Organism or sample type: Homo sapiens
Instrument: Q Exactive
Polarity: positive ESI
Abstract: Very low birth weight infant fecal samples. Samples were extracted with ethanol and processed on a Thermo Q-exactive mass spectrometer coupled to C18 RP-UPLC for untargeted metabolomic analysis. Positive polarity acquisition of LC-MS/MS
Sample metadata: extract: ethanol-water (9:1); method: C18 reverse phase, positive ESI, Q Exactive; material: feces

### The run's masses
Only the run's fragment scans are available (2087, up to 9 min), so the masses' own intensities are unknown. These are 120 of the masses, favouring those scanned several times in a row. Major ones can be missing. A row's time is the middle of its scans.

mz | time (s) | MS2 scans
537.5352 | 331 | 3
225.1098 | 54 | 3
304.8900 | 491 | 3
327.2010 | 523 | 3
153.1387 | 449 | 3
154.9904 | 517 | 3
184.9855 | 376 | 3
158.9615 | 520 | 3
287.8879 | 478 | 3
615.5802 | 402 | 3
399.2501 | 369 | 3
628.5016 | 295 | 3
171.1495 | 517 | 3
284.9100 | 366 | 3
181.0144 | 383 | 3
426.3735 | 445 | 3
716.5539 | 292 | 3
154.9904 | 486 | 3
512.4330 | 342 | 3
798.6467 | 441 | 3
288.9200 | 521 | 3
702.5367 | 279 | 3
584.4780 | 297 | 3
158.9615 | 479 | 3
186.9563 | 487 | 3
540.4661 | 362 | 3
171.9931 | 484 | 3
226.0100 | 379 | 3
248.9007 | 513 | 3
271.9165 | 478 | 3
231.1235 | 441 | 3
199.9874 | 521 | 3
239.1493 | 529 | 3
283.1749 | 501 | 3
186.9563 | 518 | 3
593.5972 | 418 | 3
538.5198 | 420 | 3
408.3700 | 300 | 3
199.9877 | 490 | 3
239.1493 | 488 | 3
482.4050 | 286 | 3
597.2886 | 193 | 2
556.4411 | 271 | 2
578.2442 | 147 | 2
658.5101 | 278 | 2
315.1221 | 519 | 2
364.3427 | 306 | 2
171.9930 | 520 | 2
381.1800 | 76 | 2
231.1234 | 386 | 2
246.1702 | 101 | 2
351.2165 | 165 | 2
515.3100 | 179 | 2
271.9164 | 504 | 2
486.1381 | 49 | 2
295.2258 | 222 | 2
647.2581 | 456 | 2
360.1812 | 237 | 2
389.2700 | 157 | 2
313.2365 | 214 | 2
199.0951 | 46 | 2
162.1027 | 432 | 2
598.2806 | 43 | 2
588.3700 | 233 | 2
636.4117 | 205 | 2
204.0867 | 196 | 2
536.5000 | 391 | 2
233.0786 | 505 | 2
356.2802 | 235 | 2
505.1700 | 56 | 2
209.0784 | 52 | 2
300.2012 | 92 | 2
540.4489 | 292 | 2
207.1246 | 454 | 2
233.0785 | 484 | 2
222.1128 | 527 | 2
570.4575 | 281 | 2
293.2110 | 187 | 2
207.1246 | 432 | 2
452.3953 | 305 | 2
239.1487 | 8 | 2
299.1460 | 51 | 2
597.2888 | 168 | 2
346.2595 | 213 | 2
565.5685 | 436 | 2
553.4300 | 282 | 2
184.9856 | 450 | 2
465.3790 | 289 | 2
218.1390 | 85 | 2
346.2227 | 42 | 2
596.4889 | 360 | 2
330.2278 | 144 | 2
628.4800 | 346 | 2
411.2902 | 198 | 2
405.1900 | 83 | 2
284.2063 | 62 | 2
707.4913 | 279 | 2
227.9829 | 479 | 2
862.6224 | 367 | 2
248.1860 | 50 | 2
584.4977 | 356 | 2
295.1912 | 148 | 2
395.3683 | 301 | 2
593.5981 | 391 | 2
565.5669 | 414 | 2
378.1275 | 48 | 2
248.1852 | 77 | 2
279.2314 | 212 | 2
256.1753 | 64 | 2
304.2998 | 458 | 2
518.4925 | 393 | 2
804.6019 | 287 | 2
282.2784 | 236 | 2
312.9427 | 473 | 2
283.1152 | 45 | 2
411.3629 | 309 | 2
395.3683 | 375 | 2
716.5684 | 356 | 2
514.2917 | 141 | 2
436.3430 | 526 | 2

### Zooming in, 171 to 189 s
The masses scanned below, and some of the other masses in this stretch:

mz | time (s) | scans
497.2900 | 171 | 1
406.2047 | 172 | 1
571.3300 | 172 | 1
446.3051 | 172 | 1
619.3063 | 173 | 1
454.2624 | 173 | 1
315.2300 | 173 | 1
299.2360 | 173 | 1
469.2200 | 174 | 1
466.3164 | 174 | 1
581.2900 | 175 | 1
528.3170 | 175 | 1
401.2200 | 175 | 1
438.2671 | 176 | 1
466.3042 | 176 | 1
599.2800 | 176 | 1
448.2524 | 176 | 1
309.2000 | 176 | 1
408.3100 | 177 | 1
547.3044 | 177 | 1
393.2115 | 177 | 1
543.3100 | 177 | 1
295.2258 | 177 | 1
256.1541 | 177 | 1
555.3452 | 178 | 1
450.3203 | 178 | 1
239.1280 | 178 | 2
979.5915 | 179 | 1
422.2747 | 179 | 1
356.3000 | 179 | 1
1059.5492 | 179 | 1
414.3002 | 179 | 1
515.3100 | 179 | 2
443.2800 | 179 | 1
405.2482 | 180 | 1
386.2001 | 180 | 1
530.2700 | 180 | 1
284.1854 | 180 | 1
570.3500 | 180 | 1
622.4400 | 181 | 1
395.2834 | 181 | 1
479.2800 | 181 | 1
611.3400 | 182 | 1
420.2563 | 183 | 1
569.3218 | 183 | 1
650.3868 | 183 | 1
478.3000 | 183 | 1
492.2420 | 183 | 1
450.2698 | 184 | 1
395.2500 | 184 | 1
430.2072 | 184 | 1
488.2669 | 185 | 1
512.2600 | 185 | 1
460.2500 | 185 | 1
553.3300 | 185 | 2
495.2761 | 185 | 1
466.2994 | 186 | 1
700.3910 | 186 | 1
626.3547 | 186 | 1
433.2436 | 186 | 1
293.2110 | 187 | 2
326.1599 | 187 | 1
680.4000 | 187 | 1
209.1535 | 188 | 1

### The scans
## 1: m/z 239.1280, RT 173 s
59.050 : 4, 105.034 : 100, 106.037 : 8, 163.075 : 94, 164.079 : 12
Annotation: Assigned ions: 163.075 C10H11O2+, 105.034 C7H5O+. C13H19O4+; most likely C13H18O4 as [M+H]+. No structure assigned. Estimated probability 0.96.

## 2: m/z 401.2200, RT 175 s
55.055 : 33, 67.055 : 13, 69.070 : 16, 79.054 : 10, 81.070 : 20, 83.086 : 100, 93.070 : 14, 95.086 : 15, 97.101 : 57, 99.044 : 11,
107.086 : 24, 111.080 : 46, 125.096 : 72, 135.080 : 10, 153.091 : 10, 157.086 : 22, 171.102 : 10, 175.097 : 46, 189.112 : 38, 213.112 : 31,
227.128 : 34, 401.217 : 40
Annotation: Fragment formulas: 125.096 C8H13O+, 83.086 C6H11+. Best ion formula, uncertain: C20H33O8+. Estimated probability 0.70.

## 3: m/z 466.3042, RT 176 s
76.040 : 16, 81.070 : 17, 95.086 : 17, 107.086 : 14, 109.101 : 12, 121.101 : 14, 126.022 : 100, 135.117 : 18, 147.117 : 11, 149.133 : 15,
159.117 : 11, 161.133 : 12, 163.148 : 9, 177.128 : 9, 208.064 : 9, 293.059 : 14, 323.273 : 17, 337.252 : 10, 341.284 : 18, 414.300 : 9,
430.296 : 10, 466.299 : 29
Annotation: Small ions: 149.133 C11H17+, 135.117 C10H15+, 95.086 C7H11+, 81.070 C6H9+, 76.040 C2H6NO2+. Formula: undetermined. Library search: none.

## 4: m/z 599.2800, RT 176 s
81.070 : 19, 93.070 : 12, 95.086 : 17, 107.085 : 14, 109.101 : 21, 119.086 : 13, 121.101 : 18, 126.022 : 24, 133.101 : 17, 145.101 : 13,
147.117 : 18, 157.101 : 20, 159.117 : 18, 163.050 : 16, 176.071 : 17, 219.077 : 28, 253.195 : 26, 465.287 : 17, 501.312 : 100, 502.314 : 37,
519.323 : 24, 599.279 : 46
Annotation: Neutral losses: SO3 to 519.323. Small ions: 159.117 C12H15+, 157.101 C12H13+, 147.117 C11H15+, 109.101 C8H13+, 81.070 C6H9+. Formula: undetermined. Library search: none.

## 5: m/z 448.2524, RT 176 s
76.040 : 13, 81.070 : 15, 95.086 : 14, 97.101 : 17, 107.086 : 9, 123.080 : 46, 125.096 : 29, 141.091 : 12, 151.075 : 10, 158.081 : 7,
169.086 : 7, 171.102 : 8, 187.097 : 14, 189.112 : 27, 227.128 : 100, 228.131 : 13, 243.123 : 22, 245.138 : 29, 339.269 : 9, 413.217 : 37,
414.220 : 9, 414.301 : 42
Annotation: Neutral losses: H2O + NH3 to 413.217. Peaks explained: 413.217 C21H33O8+, 227.128 C12H19O4+, 123.080 C8H11O+. Best ion formula, uncertain: C21H38NO9+.

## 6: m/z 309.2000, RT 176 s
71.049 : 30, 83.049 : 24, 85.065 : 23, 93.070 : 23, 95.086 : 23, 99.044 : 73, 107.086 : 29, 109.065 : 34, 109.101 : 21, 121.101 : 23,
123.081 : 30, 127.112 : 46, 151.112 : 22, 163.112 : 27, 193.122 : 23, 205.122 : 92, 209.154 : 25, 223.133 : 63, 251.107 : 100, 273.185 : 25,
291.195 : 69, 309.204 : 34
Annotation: Small ions: 151.112 C10H15O+, 107.086 C8H11+, 95.086 C7H11+, 93.070 C7H9+, 71.049 C4H7O+. Formula: undetermined. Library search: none.

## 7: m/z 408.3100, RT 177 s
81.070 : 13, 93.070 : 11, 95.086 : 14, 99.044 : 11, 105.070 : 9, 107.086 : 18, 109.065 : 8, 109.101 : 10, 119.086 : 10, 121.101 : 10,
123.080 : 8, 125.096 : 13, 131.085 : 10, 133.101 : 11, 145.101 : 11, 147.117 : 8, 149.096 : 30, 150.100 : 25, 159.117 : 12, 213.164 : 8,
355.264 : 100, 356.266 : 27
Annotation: Fragments: 355.264 C24H35O2+, 149.096 C10H13O+, 107.086 C8H11+. C24H42NO4+; most likely C24H38O4 as [M+NH4]+. No structure assigned. Estimated probability 0.91.

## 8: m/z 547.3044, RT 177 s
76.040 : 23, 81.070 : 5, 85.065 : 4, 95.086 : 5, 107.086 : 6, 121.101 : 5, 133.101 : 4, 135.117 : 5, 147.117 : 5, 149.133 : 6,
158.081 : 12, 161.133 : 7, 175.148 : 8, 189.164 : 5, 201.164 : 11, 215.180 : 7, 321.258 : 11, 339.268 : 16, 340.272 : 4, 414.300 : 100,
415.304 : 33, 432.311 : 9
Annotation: Fragments: 339.268 C24H35O+, 158.081 C7H12NO3+, 76.040 C2H6NO2+. Composition C26H47N2O8S+; not identified further.

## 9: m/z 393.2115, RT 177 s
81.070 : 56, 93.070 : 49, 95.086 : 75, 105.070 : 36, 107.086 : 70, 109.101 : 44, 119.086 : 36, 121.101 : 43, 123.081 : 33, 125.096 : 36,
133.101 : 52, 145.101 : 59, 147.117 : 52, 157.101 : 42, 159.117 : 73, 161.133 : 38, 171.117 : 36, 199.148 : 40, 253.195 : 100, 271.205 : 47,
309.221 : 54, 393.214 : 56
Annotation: Small ions: 159.117 C12H15+, 145.101 C11H13+, 107.086 C8H11+, 95.086 C7H11+, 81.070 C6H9+. Ranked ion formulas (unconfirmed): C22H33O4S+, score 0.13. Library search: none.

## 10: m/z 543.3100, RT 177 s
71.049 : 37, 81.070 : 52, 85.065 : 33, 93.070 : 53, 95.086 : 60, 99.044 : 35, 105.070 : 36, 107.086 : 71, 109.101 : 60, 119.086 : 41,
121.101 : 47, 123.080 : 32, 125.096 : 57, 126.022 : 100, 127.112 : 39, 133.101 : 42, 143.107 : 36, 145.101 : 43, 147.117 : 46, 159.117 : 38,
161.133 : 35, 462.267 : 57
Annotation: Small ions: 109.101 C8H13+, 107.086 C8H11+, 95.086 C7H11+, 93.070 C7H9+, 81.070 C6H9+. Ranked ion formulas (unconfirmed): C27H47N2O7S+, score 0.36. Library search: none.

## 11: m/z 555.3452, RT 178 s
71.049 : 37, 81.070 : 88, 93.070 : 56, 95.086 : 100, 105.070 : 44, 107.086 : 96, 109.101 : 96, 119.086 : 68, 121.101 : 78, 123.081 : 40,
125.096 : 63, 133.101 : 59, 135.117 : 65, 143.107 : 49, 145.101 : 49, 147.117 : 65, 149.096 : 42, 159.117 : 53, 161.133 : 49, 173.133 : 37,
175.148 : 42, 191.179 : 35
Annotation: Small ions: 119.086 C9H11+, 109.101 C8H13+, 107.086 C8H11+, 95.086 C7H11+, 81.070 C6H9+. Ranked ion formulas (unconfirmed): C30H52O7P+, score 0.43; C37H47O4+, score 0.09. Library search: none.

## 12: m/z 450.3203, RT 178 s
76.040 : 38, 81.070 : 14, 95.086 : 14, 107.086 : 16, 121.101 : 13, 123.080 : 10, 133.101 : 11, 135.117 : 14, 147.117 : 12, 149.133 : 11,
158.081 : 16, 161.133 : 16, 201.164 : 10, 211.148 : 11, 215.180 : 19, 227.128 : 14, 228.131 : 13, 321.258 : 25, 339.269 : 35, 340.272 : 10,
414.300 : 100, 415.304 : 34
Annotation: Neutral losses: H4O2 (two waters) to 414.300. Tentative: Glycoursodeoxycholic acid (C26H43NO5, [M+H]+), CC(CCC(=O)NCC(=O)O)C1CCC2C3C(O)CC4CC(O)CCC4(C)C3CCC12C, or a close isomer. Could also be glycodeoxycholic acid (CC(CCC(=O)NCC(=O)O)C1CCC2C3CCC4CC(O)CCC4(C)C3CC(O)C12C).

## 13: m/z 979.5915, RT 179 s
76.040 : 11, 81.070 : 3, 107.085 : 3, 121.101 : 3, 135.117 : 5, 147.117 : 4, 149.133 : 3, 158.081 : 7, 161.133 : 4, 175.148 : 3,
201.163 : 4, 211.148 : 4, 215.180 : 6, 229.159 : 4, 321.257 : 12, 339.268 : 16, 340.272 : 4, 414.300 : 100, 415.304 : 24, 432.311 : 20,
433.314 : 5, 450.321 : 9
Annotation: Small ions: 158.081 C7H12NO3+, 135.117 C10H15+, 76.040 C2H6NO2+. Formula: undetermined. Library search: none.

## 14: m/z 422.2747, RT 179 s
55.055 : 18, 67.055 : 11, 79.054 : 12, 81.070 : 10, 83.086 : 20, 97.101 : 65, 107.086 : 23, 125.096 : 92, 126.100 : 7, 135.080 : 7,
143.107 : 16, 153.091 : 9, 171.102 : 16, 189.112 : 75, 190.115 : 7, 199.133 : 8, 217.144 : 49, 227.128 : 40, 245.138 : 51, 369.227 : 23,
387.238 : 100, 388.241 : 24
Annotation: Neutral losses: H2O + NH3 to 387.238. Fragment formulas: 387.238 C20H35O7+, 189.112 C9H17O4+, 125.096 C8H13O+, 97.101 C7H13+. Best ion formula, uncertain: C20H40NO8+.

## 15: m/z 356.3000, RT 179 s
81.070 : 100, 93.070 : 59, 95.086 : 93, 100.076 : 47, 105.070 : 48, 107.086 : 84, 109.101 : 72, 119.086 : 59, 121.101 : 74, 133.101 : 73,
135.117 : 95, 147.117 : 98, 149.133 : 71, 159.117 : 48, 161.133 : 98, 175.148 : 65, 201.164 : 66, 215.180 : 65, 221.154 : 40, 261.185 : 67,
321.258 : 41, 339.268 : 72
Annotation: Small ions: 147.117 C11H15+, 135.117 C10H15+, 107.086 C8H11+, 95.086 C7H11+, 81.070 C6H9+. Formula: undetermined. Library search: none.

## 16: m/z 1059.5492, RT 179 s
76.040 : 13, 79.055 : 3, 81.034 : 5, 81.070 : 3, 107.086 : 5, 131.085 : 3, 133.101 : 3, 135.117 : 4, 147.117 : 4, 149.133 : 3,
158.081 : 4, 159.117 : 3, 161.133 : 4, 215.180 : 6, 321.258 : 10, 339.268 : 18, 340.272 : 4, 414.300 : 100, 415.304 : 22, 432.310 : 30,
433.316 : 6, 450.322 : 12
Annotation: C52H87N2O16S2+; most likely C26H43NO8S as [2M+H]+. No structure assigned. Another ion of the same compound would help confirm this. Estimated probability 0.86.

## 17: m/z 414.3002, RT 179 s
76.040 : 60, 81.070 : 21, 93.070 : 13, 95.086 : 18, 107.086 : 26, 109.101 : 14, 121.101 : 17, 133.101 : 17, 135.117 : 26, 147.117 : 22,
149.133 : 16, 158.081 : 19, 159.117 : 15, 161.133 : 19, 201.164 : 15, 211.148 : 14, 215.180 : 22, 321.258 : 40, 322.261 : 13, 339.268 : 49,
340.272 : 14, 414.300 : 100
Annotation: Elutes with scan 12, and the two masses fit one molecule, C26H43NO5, as [M+H]+ there and [M+H-2H2O]+ here. So this ion is probably C26H40NO3+.

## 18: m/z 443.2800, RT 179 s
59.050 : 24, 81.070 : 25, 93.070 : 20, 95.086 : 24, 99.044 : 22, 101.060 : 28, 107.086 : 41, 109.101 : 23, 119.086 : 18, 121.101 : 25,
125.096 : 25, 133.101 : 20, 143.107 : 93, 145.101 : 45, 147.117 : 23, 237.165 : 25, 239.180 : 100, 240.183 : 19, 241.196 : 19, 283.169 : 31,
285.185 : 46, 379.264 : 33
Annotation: Neutral losses: CH2O2 + H2O to 379.264. Peaks explained: 285.185 C19H25O2+, 239.180 C18H23+, 143.107 C8H15O2+. Best ion formula, uncertain: C27H39O5+. Estimated probability 0.79.

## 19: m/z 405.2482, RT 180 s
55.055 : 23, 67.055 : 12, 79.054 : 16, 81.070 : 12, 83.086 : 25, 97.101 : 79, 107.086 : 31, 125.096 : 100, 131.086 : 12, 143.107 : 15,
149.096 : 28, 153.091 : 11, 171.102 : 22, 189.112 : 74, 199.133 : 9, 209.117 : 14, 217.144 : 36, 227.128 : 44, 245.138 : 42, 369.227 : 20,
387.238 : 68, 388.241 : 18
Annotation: Neutral losses: H2O to 387.238, 2 H2O to 369.227. Best ion formula, uncertain: C20H37O8+.

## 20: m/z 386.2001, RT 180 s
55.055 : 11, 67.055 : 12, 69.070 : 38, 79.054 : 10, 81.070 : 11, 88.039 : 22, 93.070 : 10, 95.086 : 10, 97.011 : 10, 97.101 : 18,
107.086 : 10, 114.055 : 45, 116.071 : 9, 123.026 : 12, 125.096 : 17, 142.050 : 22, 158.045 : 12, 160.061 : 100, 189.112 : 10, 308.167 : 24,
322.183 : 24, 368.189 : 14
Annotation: Neutral losses: H2O to 368.189, CH2O2 + H2O to 322.183. Assigned product ions: 322.183 C18H28NO2S+, 308.167 C17H26NO2S+, 160.061 C6H10NO4+, 114.055 C5H8NO2+, 88.039 C3H6NO2+, 69.070 C5H9+. Best ion formula, uncertain: C19H32NO5S+. Estimated probability 0.50.

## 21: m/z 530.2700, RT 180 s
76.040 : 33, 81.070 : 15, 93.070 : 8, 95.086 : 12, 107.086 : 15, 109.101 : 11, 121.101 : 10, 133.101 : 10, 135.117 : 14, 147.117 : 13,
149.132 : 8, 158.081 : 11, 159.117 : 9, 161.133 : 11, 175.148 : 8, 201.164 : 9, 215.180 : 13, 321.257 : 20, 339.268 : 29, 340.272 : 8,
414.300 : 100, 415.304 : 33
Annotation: Small ions: 147.117 C11H15+, 135.117 C10H15+, 107.086 C8H11+, 81.070 C6H9+, 76.040 C2H6NO2+. Ranked ion formulas (unconfirmed): C26H45NO6PS+, score 0.10. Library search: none.

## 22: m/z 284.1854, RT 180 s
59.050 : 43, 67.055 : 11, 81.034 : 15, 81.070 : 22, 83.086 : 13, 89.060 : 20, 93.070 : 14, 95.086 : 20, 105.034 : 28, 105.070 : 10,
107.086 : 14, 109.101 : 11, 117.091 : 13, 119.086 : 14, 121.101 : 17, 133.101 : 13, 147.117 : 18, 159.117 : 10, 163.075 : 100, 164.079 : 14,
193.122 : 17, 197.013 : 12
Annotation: Neutral losses: C3H9NO2 to 193.122. Assigned ions: 193.122 C12H17O2+, 147.117 C11H15+, 105.034 C7H5O+, 95.086 C7H11+, 81.070 C6H9+, 59.050 C3H7O+. C15H26NO4+; most likely C15H22O4 as [M+NH4]+. No structure assigned. Estimated probability 0.83.

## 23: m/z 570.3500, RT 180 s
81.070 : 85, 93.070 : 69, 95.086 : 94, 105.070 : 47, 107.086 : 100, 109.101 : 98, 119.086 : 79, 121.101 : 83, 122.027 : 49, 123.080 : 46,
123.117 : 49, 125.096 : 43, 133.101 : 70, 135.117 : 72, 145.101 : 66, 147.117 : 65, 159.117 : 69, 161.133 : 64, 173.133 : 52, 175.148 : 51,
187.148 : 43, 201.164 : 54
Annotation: Best ion formula, uncertain: C27H48N5O8+. The call may need more than this one scan. Estimated probability 0.50.

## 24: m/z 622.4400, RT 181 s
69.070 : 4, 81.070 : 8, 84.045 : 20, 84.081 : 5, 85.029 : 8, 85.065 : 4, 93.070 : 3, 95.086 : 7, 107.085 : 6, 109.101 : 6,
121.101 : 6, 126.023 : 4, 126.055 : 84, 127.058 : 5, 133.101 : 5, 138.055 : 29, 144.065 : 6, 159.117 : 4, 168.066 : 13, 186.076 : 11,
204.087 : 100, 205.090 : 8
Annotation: Small ions: 107.085 C8H11+, 95.086 C7H11+, 85.029 C4H5O2+, 84.045 C4H6NO+, 81.070 C6H9+. Commonly read as 84.045 (glutamate or glutamine fragment), though other structures fit. Formula: undetermined. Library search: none.

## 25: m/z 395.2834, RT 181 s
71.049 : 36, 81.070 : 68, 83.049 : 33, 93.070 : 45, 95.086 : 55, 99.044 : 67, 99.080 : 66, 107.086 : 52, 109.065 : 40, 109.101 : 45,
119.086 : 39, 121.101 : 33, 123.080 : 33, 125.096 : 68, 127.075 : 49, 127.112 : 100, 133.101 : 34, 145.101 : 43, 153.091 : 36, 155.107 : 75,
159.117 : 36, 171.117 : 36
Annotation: Small ions: 109.101 C8H13+, 107.086 C8H11+, 95.086 C7H11+, 93.070 C7H9+, 81.070 C6H9+. Ranked ion formulas (unconfirmed): C20H43O5S+, score 0.12. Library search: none.

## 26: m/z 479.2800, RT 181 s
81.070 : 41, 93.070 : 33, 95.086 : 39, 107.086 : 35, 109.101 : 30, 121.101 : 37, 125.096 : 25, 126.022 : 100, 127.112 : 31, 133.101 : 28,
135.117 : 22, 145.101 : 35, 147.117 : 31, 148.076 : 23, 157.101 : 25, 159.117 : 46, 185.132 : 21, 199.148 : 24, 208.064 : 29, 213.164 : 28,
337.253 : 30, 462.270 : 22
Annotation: Small ions: 159.117 C12H15+, 145.101 C11H13+, 107.086 C8H11+, 95.086 C7H11+, 81.070 C6H9+. Formula: undetermined. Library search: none.

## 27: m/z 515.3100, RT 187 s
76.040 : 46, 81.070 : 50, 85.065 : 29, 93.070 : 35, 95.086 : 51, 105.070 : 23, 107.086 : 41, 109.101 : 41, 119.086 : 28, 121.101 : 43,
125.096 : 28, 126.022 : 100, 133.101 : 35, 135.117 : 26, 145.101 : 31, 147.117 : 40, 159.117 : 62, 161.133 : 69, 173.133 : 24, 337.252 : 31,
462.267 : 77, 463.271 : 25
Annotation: Small ions: 161.133 C12H17+, 159.117 C12H15+, 95.086 C7H11+, 81.070 C6H9+, 76.040 C2H6NO2+. Formula: undetermined. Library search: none.

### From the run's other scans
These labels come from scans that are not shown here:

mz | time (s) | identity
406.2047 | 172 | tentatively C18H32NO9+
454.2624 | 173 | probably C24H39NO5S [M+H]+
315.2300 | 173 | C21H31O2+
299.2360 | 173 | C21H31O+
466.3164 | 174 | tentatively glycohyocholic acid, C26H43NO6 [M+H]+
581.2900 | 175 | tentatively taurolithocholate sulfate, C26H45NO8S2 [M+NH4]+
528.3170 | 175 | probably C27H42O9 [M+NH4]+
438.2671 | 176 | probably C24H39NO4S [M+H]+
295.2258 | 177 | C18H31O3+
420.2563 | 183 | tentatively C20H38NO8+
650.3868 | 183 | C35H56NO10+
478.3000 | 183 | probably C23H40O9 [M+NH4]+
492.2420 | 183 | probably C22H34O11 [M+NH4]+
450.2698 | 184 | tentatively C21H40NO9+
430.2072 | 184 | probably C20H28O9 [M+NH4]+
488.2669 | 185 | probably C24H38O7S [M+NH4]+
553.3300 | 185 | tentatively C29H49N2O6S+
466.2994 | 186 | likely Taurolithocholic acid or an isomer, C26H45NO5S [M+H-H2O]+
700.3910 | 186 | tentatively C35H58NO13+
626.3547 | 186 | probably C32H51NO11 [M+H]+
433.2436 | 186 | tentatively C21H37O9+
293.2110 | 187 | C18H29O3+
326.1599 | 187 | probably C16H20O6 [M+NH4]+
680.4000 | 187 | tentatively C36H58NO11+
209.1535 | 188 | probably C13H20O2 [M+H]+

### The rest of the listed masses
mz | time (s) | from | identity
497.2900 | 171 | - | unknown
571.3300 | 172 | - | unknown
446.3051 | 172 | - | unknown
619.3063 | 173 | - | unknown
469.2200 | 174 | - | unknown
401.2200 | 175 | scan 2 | tentatively C20H33O8+
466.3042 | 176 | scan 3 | unknown
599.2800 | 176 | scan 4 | unknown
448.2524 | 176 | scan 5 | tentatively C21H38NO9+
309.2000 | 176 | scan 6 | unknown
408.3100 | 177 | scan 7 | probably C24H38O4 [M+NH4]+
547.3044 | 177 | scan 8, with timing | probably [M+NH4]+ of the molecule that gives 1059.5492 (C26H43NO8S)
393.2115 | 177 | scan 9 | unknown
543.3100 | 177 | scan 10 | unknown
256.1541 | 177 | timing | probably [M+NH4]+ of the molecule that gives 239.1280 (C13H18O4)
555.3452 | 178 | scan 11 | unknown
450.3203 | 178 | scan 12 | tentatively Glycoursodeoxycholic acid or an isomer, C26H43NO5 [M+H]+
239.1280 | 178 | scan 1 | probably C13H18O4 [M+H]+
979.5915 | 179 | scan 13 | unknown
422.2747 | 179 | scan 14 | tentatively C20H40NO8+
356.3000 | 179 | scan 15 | unknown
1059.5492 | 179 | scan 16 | probably C26H43NO8S [2M+H]+
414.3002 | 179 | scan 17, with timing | probably [M+H-2H2O]+ of the molecule that gives 450.3203 (tentatively Glycoursodeoxycholic acid or an isomer)
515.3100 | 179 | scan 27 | unknown
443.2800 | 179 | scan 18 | tentatively C27H39O5+
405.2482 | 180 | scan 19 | tentatively C20H37O8+
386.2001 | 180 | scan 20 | tentatively C19H32NO5S+
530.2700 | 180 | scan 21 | unknown
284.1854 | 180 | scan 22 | probably C15H22O4 [M+NH4]+
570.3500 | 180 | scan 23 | tentatively C27H48N5O8+
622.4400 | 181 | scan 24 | unknown
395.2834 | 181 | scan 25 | unknown
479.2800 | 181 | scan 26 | unknown
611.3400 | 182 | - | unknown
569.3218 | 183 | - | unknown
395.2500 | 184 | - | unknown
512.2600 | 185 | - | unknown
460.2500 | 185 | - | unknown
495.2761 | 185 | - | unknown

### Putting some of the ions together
- At 178 s, 2 masses probably come from one molecule, tentatively Glycoursodeoxycholic acid or an isomer (C26H43NO5): 450.3203 [M+H]+ and 414.3002 [M+H-2H2O]+.
- At 178 s, 2 masses probably come from one molecule, C13H18O4: 239.1280 [M+H]+ and 256.1541 [M+NH4]+.
- At 179 s, 2 masses probably come from one molecule, C26H43NO8S: 1059.5492 [2M+H]+ and 547.3044 [M+NH4]+.